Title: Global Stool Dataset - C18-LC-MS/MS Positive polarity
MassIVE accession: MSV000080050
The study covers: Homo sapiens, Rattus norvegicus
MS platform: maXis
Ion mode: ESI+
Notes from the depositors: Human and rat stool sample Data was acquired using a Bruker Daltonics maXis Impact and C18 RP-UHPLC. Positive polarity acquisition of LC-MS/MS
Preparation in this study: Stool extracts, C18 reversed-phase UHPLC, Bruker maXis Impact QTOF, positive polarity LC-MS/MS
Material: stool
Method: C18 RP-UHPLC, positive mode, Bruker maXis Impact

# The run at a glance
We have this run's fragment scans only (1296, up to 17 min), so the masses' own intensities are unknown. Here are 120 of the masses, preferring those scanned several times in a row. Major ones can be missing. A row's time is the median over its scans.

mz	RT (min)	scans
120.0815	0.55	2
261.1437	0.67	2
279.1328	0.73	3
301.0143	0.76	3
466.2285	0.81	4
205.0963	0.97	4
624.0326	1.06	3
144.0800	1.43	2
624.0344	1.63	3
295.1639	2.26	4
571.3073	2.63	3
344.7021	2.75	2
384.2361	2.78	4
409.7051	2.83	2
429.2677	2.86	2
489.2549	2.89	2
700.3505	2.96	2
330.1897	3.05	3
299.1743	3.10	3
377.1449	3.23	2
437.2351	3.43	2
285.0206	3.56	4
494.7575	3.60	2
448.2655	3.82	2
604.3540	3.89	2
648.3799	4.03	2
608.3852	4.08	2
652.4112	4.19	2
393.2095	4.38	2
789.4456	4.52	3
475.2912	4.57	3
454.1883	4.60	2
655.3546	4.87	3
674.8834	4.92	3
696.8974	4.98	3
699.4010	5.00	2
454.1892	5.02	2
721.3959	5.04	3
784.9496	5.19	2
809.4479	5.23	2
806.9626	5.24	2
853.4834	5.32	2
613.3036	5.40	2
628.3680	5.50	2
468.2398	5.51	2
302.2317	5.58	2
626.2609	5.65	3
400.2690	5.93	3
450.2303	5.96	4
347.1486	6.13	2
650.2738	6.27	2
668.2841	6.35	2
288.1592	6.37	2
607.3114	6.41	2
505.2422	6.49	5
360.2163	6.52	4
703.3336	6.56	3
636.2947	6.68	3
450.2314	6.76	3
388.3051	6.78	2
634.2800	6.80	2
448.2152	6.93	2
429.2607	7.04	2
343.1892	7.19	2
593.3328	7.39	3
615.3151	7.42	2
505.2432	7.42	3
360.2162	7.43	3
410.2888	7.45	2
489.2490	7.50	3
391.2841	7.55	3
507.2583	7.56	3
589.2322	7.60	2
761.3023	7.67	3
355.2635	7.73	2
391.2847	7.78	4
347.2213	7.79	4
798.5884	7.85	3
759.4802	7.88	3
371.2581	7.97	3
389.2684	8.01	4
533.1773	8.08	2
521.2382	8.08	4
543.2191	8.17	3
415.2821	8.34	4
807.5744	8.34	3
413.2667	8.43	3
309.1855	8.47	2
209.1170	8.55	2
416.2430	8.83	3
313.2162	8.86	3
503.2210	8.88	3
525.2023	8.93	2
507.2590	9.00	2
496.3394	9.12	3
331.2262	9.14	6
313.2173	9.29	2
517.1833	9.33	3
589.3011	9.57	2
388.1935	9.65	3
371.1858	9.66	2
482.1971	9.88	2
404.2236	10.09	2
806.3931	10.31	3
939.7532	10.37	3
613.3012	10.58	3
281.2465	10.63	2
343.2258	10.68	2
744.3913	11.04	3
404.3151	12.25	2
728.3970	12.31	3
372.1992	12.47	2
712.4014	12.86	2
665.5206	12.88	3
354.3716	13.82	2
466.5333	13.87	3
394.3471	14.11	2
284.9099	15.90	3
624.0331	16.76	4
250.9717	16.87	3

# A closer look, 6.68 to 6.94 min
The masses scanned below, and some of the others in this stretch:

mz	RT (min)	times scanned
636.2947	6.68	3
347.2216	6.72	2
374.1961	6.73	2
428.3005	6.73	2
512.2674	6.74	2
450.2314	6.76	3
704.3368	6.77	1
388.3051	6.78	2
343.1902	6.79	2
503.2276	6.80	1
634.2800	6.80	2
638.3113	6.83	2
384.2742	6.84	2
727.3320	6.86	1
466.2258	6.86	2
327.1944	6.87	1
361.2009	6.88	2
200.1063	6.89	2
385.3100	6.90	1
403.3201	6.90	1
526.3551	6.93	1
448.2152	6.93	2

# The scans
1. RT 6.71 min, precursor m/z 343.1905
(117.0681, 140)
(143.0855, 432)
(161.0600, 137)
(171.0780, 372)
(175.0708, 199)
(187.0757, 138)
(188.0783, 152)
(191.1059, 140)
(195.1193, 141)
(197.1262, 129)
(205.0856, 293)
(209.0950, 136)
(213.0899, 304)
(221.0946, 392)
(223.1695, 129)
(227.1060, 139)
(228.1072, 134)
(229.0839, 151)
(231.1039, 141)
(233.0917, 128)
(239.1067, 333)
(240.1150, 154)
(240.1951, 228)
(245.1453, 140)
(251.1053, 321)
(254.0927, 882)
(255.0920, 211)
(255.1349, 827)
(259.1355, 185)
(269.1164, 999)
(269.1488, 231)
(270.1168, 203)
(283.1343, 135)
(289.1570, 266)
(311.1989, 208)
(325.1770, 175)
Ion formula C21H27O4+; adduct and structure open. Estimated probability 0.98.
Peak formulas, by exact mass: 325.1770 = C21H25O3+; 289.1570 = C21H21O+; 269.1164 = C17H17O3+; 254.0927 = C16H14O3+•; 240.1150 = C16H16O2+•; 239.1067 = C16H15O2+; 229.0839 = C14H13O3+; 227.1060 = C15H15O2+; 223.1695 = C14H23O2+; 213.0899 = C14H13O2+; 209.0950 = C15H13O+; 205.0856 = C12H13O3+; 191.1059 = C12H15O2+; 187.0757 = C12H11O2+; 161.0600 = C10H9O2+; 143.0855 = C11H11+

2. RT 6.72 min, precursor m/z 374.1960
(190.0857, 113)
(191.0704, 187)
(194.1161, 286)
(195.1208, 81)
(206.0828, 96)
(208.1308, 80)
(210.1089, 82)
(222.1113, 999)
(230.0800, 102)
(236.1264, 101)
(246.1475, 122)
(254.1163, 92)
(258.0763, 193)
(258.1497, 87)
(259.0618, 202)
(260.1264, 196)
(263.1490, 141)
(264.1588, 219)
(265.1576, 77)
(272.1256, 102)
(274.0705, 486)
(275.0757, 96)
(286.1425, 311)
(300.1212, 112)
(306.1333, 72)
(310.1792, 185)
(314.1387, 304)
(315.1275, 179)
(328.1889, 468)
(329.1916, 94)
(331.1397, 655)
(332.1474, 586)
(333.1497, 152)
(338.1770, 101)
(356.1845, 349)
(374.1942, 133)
Ion C21H28NO5+, likely [M+H]+ of C21H27NO5; structure open. Estimated probability 0.90.
Peak formulas, by exact mass: 374.1942 = precursor; 356.1845 = C21H26NO4+; 332.1474 = C18H22NO5+; 331.1397 = C18H21NO5+•; 328.1889 = C20H26NO3+; 314.1387 = C18H20NO4+; 310.1792 = C20H24NO2+; 306.1333 = C16H20NO5+; 300.1212 = C17H18NO4+; 286.1425 = C17H20NO3+; 274.0705 = C14H12NO5+; 272.1256 = C16H18NO3+; 265.1576 = C19H21O+; 264.1588 = C15H22NO3+; 260.1264 = C15H18NO3+; 258.0763 = C14H12NO4+; 254.1163 = C16H16NO2+; 246.1475 = C15H20NO2+; 236.1264 = C13H18NO3+; 230.0800 = C13H12NO3+; 222.1113 = C12H16NO3+; 194.1161 = C11H16NO2+; 191.0704 = C11H11O3+; 190.0857 = C11H12NO2+

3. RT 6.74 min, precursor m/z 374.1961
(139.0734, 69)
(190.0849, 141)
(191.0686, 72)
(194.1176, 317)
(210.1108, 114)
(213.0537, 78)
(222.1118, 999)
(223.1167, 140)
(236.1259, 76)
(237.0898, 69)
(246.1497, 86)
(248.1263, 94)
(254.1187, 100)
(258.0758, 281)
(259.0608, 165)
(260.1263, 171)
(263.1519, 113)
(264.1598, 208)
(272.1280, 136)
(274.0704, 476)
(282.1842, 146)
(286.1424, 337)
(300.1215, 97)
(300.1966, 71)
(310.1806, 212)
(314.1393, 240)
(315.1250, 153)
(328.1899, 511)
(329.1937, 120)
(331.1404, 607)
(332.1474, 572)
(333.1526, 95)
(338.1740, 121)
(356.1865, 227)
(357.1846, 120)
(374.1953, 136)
Ion C21H28NO5+, likely [M+H]+ of C21H27NO5; structure open. Estimated probability 0.90.
Peak formulas, by exact mass: 374.1953 = precursor; 356.1865 = C21H26NO4+; 338.1740 = C21H24NO3+; 332.1474 = C18H22NO5+; 331.1404 = C18H21NO5+•; 328.1899 = C20H26NO3+; 314.1393 = C18H20NO4+; 310.1806 = C20H24NO2+; 300.1966 = C19H26NO2+; 300.1215 = C17H18NO4+; 286.1424 = C17H20NO3+; 282.1842 = C19H24NO+; 274.0704 = C14H12NO5+; 272.1280 = C16H18NO3+; 264.1598 = C15H22NO3+; 263.1519 = C15H21NO3+•; 260.1263 = C15H18NO3+; 259.0608 = C14H11O5+; 258.0758 = C14H12NO4+; 248.1263 = C14H18NO3+; 236.1259 = C13H18NO3+; 222.1118 = C12H16NO3+; 213.0537 = C13H9O3+; 210.1108 = C11H16NO3+; 194.1176 = C11H16NO2+; 191.0686 = C11H11O3+; 190.0849 = C11H12NO2+

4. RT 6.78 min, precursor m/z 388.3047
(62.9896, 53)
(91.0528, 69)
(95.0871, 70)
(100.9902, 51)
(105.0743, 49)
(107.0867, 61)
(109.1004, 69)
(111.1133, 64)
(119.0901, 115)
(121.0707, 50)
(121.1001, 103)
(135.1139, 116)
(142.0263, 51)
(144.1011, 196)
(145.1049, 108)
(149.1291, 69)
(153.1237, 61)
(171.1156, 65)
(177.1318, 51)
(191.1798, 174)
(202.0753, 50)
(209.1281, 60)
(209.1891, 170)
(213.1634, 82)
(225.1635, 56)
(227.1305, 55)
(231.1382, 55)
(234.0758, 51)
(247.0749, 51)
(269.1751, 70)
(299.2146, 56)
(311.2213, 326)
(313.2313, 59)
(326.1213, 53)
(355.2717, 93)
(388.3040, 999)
Low-mass fragments fit 171.1156 C13H15+, 121.1001 C9H13+, 109.1004 C8H13+. Candidate ion formulas, none certain: C21H42NO5+ 0.48.

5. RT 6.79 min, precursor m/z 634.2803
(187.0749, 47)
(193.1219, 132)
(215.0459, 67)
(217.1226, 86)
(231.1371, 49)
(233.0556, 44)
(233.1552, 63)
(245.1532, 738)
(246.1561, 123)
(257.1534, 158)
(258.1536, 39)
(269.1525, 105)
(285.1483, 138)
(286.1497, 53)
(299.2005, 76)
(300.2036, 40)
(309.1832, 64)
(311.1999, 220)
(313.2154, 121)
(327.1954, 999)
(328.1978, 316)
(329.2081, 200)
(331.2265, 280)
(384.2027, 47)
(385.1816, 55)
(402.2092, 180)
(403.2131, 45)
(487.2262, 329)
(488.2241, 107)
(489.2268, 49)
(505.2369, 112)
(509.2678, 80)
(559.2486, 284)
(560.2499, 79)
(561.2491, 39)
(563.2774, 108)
Mass differences fit C2H5NO2 to 559.2486, C5H7NO3 to 505.2369, C6H10O4 to 488.2241.

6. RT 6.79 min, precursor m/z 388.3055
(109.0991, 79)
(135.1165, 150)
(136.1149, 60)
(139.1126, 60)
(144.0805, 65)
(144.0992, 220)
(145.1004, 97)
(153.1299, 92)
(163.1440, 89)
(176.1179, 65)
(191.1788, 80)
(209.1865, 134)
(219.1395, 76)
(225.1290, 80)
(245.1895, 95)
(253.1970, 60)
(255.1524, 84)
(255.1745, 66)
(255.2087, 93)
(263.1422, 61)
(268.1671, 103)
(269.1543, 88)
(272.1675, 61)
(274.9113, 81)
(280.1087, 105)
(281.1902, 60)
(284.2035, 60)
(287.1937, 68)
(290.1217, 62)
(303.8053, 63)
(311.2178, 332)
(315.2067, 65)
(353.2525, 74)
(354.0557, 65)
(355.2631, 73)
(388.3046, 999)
Low-mass fragments fit 144.0805 C10H10N+, 135.1165 C10H15+.

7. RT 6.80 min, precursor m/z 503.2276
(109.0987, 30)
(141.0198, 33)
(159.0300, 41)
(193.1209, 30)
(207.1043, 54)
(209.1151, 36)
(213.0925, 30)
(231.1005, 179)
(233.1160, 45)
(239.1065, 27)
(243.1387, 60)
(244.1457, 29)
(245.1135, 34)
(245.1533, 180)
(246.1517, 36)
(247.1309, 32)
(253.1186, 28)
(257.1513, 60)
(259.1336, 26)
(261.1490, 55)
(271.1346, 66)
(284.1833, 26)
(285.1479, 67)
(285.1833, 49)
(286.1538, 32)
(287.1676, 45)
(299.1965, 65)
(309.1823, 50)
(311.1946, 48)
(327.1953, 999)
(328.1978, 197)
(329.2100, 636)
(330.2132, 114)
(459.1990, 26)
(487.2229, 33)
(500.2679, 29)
Best ion formula, uncertain: C27H35O9+. Estimated probability 0.52.
Peak formulas, by exact mass: 329.2100 = C21H29O3+; 327.1953 = C21H27O3+; 309.1823 = C21H25O2+; 285.1833 = C19H25O2+; 285.1479 = C18H21O3+; 261.1490 = C16H21O3+; 257.1513 = C17H21O2+; 245.1533 = C16H21O2+; 243.1387 = C16H19O2+; 233.1160 = C14H17O3+; 231.1005 = C14H15O3+

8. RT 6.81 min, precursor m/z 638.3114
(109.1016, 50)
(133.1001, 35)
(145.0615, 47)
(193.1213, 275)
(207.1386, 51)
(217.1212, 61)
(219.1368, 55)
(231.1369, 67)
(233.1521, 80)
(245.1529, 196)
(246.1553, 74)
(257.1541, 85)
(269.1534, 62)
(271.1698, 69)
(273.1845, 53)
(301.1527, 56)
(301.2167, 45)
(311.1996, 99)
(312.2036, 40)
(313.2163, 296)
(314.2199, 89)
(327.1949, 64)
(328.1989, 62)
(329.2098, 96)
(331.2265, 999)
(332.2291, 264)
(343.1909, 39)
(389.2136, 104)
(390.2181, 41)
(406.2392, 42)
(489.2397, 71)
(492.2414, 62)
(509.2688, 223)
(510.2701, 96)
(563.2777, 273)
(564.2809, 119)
Mass differences fit C2H5NO2 to 563.2777, C5H7NO3 to 509.2688. Low-mass fragments fit 109.1016 C8H13+.

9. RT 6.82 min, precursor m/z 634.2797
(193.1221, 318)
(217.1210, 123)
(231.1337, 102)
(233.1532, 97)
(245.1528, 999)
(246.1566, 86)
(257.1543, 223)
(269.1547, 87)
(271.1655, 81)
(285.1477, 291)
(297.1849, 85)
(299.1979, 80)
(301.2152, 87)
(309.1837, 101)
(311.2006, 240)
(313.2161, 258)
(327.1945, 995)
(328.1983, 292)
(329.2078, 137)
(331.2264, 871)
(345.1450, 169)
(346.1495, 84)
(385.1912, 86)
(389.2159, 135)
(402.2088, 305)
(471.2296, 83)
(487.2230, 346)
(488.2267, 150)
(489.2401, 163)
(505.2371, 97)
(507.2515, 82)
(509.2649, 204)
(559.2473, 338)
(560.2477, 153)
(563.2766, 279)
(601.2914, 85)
Mass differences fit C2H5NO2 to 559.2473.

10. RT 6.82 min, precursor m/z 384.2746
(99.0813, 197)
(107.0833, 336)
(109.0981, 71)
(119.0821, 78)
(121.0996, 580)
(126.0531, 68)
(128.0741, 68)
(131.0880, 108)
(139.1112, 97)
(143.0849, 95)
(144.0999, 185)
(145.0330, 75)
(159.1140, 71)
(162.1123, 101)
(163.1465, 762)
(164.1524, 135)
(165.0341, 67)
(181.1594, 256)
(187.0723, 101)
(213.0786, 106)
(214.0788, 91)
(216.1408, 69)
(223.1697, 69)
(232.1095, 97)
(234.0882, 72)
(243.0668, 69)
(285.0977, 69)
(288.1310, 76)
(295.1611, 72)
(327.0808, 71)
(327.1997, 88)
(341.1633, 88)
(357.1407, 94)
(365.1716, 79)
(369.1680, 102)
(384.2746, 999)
Best ion formula, uncertain: C21H38NO5+.

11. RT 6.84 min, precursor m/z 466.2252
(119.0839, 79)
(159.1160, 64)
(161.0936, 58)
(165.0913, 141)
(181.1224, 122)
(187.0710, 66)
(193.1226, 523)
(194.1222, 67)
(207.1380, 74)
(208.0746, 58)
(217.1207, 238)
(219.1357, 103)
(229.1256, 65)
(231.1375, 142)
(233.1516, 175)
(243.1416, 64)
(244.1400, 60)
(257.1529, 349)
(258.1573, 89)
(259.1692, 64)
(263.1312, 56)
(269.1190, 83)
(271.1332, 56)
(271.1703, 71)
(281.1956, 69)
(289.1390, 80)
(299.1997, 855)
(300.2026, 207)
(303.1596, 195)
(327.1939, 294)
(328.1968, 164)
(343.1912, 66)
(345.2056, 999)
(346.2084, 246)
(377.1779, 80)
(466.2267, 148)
Best ion formula, uncertain: C24H36NO6S+. Estimated probability 0.84.
Peak formulas, by exact mass: 466.2267 = precursor; 377.1779 = C21H29O4S+; 345.2056 = C21H29O4+; 327.1939 = C21H27O3+; 299.1997 = C20H27O2+; 281.1956 = C13H29O6+; 271.1703 = C15H27O2S+; 271.1332 = C17H19O3+; 269.1190 = C14H21O3S+; 263.1312 = C12H23O4S+; 259.1692 = C17H23O2+; 257.1529 = C17H21O2+; 243.1416 = C13H23O2S+; 233.1516 = C15H21O2+; 231.1375 = C15H19O2+; 229.1256 = C12H21O2S+; 217.1207 = C14H17O2+; 208.0746 = C14H10NO+; 207.1380 = C13H19O2+; 193.1226 = C12H17O2+; 181.1224 = C11H17O2+; 165.0913 = C10H13O2+; 159.1160 = C12H15+

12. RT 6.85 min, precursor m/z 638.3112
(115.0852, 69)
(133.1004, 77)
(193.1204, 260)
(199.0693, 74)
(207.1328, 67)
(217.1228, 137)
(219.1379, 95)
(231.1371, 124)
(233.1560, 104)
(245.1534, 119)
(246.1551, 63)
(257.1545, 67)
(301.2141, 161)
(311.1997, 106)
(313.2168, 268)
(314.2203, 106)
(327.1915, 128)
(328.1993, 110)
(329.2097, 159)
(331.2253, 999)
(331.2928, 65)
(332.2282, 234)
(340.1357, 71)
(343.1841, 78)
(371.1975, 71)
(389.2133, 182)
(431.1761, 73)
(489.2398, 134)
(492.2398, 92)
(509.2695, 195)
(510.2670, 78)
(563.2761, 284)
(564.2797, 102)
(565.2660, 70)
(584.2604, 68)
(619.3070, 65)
Mass differences fit C2H5NO2 to 563.2761, C5H7NO3 to 509.2695. Low-mass fragments fit 133.1004 C10H13+.

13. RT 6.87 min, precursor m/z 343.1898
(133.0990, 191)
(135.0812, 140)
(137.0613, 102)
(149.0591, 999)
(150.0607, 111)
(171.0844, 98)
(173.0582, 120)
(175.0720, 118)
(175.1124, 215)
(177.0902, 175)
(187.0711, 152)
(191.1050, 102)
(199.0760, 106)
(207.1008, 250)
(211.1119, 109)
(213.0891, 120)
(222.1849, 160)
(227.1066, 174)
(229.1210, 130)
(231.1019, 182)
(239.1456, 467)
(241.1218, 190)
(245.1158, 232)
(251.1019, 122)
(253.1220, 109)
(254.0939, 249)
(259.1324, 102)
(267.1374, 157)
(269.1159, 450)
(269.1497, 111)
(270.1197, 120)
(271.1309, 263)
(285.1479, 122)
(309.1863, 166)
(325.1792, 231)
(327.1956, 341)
Ion formula C21H27O4+; adduct and structure open. Estimated probability 0.94.
Peak formulas, by exact mass: 325.1792 = C21H25O3+; 285.1479 = C18H21O3+; 271.1309 = C17H19O3+; 269.1159 = C17H17O3+; 267.1374 = C18H19O2+; 259.1324 = C16H19O3+; 254.0939 = C16H14O3+•; 253.1220 = C17H17O2+; 245.1158 = C15H17O3+; 241.1218 = C16H17O2+; 231.1019 = C14H15O3+; 229.1210 = C15H17O2+; 227.1066 = C15H15O2+; 213.0891 = C14H13O2+; 211.1119 = C15H15O+; 207.1008 = C12H15O3+; 191.1050 = C12H15O2+; 177.0902 = C11H13O2+; 173.0582 = C11H9O2+; 149.0591 = C9H9O2+

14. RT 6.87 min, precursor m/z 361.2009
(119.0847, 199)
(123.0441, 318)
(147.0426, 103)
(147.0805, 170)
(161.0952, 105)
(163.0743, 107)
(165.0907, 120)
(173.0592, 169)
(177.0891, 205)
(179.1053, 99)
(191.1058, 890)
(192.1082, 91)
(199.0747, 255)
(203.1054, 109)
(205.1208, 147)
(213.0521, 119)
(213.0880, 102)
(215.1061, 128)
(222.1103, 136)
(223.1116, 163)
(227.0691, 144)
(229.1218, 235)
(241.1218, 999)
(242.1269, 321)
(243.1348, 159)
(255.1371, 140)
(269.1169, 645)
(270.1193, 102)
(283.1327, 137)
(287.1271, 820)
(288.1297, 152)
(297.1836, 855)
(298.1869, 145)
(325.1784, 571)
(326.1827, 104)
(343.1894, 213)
Ion C21H29O5+, likely [M+H]+ of C21H28O5; structure open. Estimated probability 0.97.
Ranked candidates for C21H28O5 [M+H]+: 0.09 CCCC(O)Cc1cc(O)c2c(c1)OC(C)(C)C1CCC(C(=O)O)=CC21; 0.06 CCCCC(O)c1cc(O)c2c(c1)OC(C)(C)C1CCC(C(=O)O)=CC21; 0.04 C=C(C)C1CCC(C(=O)O)=CC1c1c(O)cc(CCC(O)CC)cc1O; 0.04 CCC(O)CCc1cc(O)c2c(c1)OC(C)(C)C1CCC(C(=O)O)=CC21 (in silico); 0.77 other
Peak formulas, by exact mass: 343.1894 = C21H27O4+; 325.1784 = C21H25O3+; 297.1836 = C20H25O2+; 287.1271 = C17H19O4+; 283.1327 = C18H19O3+; 255.1371 = C17H19O2+; 241.1218 = C16H17O2+; 229.1218 = C15H17O2+; 215.1061 = C14H15O2+; 205.1208 = C13H17O2+; 203.1054 = C13H15O2+; 199.0747 = C13H11O2+; 191.1058 = C12H15O2+; 179.1053 = C11H15O2+; 173.0592 = C11H9O2+; 165.0907 = C10H13O2+; 163.0743 = C10H11O2+; 161.0952 = C11H13O+; 147.0805 = C10H11O+; 147.0426 = C9H7O2+; 123.0441 = C7H7O2+; 119.0847 = C9H11+

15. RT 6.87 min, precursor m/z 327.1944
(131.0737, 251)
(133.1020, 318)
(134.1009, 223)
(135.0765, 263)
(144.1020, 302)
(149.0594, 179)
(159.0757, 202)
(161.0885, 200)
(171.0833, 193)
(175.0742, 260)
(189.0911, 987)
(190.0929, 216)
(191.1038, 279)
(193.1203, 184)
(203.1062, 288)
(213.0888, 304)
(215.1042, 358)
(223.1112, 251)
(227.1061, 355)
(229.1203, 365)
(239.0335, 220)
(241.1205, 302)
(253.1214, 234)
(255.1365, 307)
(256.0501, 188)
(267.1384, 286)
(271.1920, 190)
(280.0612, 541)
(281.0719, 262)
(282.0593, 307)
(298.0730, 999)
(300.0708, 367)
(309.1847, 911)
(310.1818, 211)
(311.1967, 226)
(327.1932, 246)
Best ion formula, uncertain: C21H27O3+. Much of the strong signal is not assigned to this ion.

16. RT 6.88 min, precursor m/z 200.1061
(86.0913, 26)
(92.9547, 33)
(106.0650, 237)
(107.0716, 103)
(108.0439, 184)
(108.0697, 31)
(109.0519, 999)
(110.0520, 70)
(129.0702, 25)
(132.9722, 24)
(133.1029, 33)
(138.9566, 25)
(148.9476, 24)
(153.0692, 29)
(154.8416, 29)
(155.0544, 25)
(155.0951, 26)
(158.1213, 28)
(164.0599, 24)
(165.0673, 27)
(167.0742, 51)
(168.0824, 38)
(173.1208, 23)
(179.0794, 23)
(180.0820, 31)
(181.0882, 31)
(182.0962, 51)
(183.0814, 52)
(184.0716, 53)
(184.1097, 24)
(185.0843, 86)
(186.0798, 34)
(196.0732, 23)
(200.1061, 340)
Ion C13H14NO+, likely [M+H]+ of C13H13NO; structure open. Estimated probability 0.96. Likely class: Benzene and substituted derivatives.
Peak formulas, by exact mass: 200.1061 = precursor; 182.0962 = C13H12N+; 109.0519 = C6H7NO+•; 108.0439 = C6H6NO+; 107.0716 = C7H9N+•; 106.0650 = C7H8N+

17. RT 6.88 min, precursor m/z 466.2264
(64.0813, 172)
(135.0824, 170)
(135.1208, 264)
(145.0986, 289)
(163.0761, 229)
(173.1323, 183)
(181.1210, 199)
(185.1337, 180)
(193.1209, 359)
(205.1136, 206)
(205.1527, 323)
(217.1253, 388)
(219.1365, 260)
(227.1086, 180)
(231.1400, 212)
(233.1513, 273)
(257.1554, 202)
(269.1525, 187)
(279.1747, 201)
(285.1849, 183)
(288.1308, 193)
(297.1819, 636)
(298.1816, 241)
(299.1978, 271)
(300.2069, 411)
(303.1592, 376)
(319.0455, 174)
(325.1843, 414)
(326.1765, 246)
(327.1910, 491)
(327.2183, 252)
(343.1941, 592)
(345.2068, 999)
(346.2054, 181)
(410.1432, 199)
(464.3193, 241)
Ion C24H36NO6S+, likely [M+H]+ of C24H35NO6S; structure open. This scan alone may not settle the call. Estimated probability 0.78.
Ranked candidates for C24H35NO6S [M+H]+: 0.10 CCCCCc1cc(O)c2c(c1)OC(C)(C)C1CCC(C(=O)O)C(SCC(N)C(=O)O)C21 (in silico); 0.90 other
Peak formulas, by exact mass: 346.2054 = C17H32NO4S+; 343.1941 = C18H31O4S+; 327.2183 = C21H29NO2+•; 326.1765 = C17H28NO3S+; 325.1843 = C21H27NS+•; 303.1592 = C18H23O4+; 300.2069 = C20H28O2+•; 299.1978 = C20H27O2+; 298.1816 = C16H28NO2S+; 285.1849 = C19H25O2+; 279.1747 = C20H23O+; 269.1525 = C18H21O2+; 257.1554 = C14H25O2S+; 231.1400 = C12H23O2S+; 227.1086 = C12H19O2S+; 219.1365 = C14H19O2+; 217.1253 = C11H21O2S+; 193.1209 = C12H17O2+; 181.1210 = C11H17O2+; 173.1323 = C13H17+; 135.0824 = C6H15OS+

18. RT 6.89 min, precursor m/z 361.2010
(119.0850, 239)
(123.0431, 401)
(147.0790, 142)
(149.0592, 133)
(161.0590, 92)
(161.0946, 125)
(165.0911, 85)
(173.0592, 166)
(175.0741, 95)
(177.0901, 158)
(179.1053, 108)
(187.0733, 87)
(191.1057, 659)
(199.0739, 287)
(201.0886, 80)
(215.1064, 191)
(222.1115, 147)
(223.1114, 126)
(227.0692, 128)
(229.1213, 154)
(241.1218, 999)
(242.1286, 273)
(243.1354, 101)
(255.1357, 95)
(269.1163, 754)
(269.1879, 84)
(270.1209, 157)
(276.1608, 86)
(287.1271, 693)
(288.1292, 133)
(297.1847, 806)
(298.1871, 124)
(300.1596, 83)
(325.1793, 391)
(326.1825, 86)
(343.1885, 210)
Ion formula C21H29O5+; adduct and structure open. Estimated probability 0.99.
Peak formulas, by exact mass: 343.1885 = C21H27O4+; 325.1793 = C21H25O3+; 297.1847 = C20H25O2+; 287.1271 = C17H19O4+; 269.1879 = C19H25O+; 255.1357 = C17H19O2+; 242.1286 = C16H18O2+•; 241.1218 = C16H17O2+; 229.1213 = C15H17O2+; 215.1064 = C14H15O2+; 199.0739 = C13H11O2+; 191.1057 = C12H15O2+; 179.1053 = C11H15O2+; 177.0901 = C11H13O2+; 175.0741 = C11H11O2+; 173.0592 = C11H9O2+; 165.0911 = C10H13O2+; 161.0946 = C11H13O+; 161.0590 = C10H9O2+; 149.0592 = C9H9O2+; 147.0790 = C10H11O+; 123.0431 = C7H7O2+; 119.0850 = C9H11+

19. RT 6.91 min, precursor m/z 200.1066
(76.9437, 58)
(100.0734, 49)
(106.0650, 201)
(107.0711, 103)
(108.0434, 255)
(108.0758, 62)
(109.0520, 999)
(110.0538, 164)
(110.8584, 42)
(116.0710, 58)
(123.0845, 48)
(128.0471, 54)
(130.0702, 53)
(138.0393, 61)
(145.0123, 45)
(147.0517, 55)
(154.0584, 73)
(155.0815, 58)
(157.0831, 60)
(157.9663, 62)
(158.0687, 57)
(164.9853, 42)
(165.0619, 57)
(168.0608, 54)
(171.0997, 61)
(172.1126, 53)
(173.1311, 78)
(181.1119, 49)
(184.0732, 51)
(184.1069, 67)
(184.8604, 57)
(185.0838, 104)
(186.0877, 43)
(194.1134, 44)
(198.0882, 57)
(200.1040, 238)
Ion C13H14NO+, likely [M+H]+ of C13H13NO; structure open. Estimated probability 0.98.
Peak formulas, by exact mass: 200.1040 = precursor; 185.0838 = C12H11NO+•; 109.0520 = C6H7NO+•; 108.0434 = C6H6NO+; 106.0650 = C7H8N+

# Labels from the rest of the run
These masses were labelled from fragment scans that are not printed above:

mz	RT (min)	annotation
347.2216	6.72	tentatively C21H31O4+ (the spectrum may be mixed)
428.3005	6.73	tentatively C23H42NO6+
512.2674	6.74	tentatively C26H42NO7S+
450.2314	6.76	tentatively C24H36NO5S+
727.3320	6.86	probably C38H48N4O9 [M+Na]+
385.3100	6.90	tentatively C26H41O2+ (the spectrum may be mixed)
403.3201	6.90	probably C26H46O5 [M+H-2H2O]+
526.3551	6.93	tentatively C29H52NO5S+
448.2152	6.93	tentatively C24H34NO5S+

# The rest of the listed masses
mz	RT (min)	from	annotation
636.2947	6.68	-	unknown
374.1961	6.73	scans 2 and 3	probably C21H27NO5 [M+H]+
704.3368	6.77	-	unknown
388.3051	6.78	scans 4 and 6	unknown
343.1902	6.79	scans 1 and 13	C21H27O4+
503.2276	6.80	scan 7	tentatively C27H35O9+
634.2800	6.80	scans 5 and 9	unknown
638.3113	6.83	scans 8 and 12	unknown
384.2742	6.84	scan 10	tentatively C21H38NO5+
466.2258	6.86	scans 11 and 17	probably C24H35NO6S [M+H]+
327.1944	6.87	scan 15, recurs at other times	tentatively C21H27O3+ (the spectrum may be mixed) (perhaps background, or a peak's tail)
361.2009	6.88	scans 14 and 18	probably C21H28O5 [M+H]+
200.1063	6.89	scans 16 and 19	probably C13H13NO [M+H]+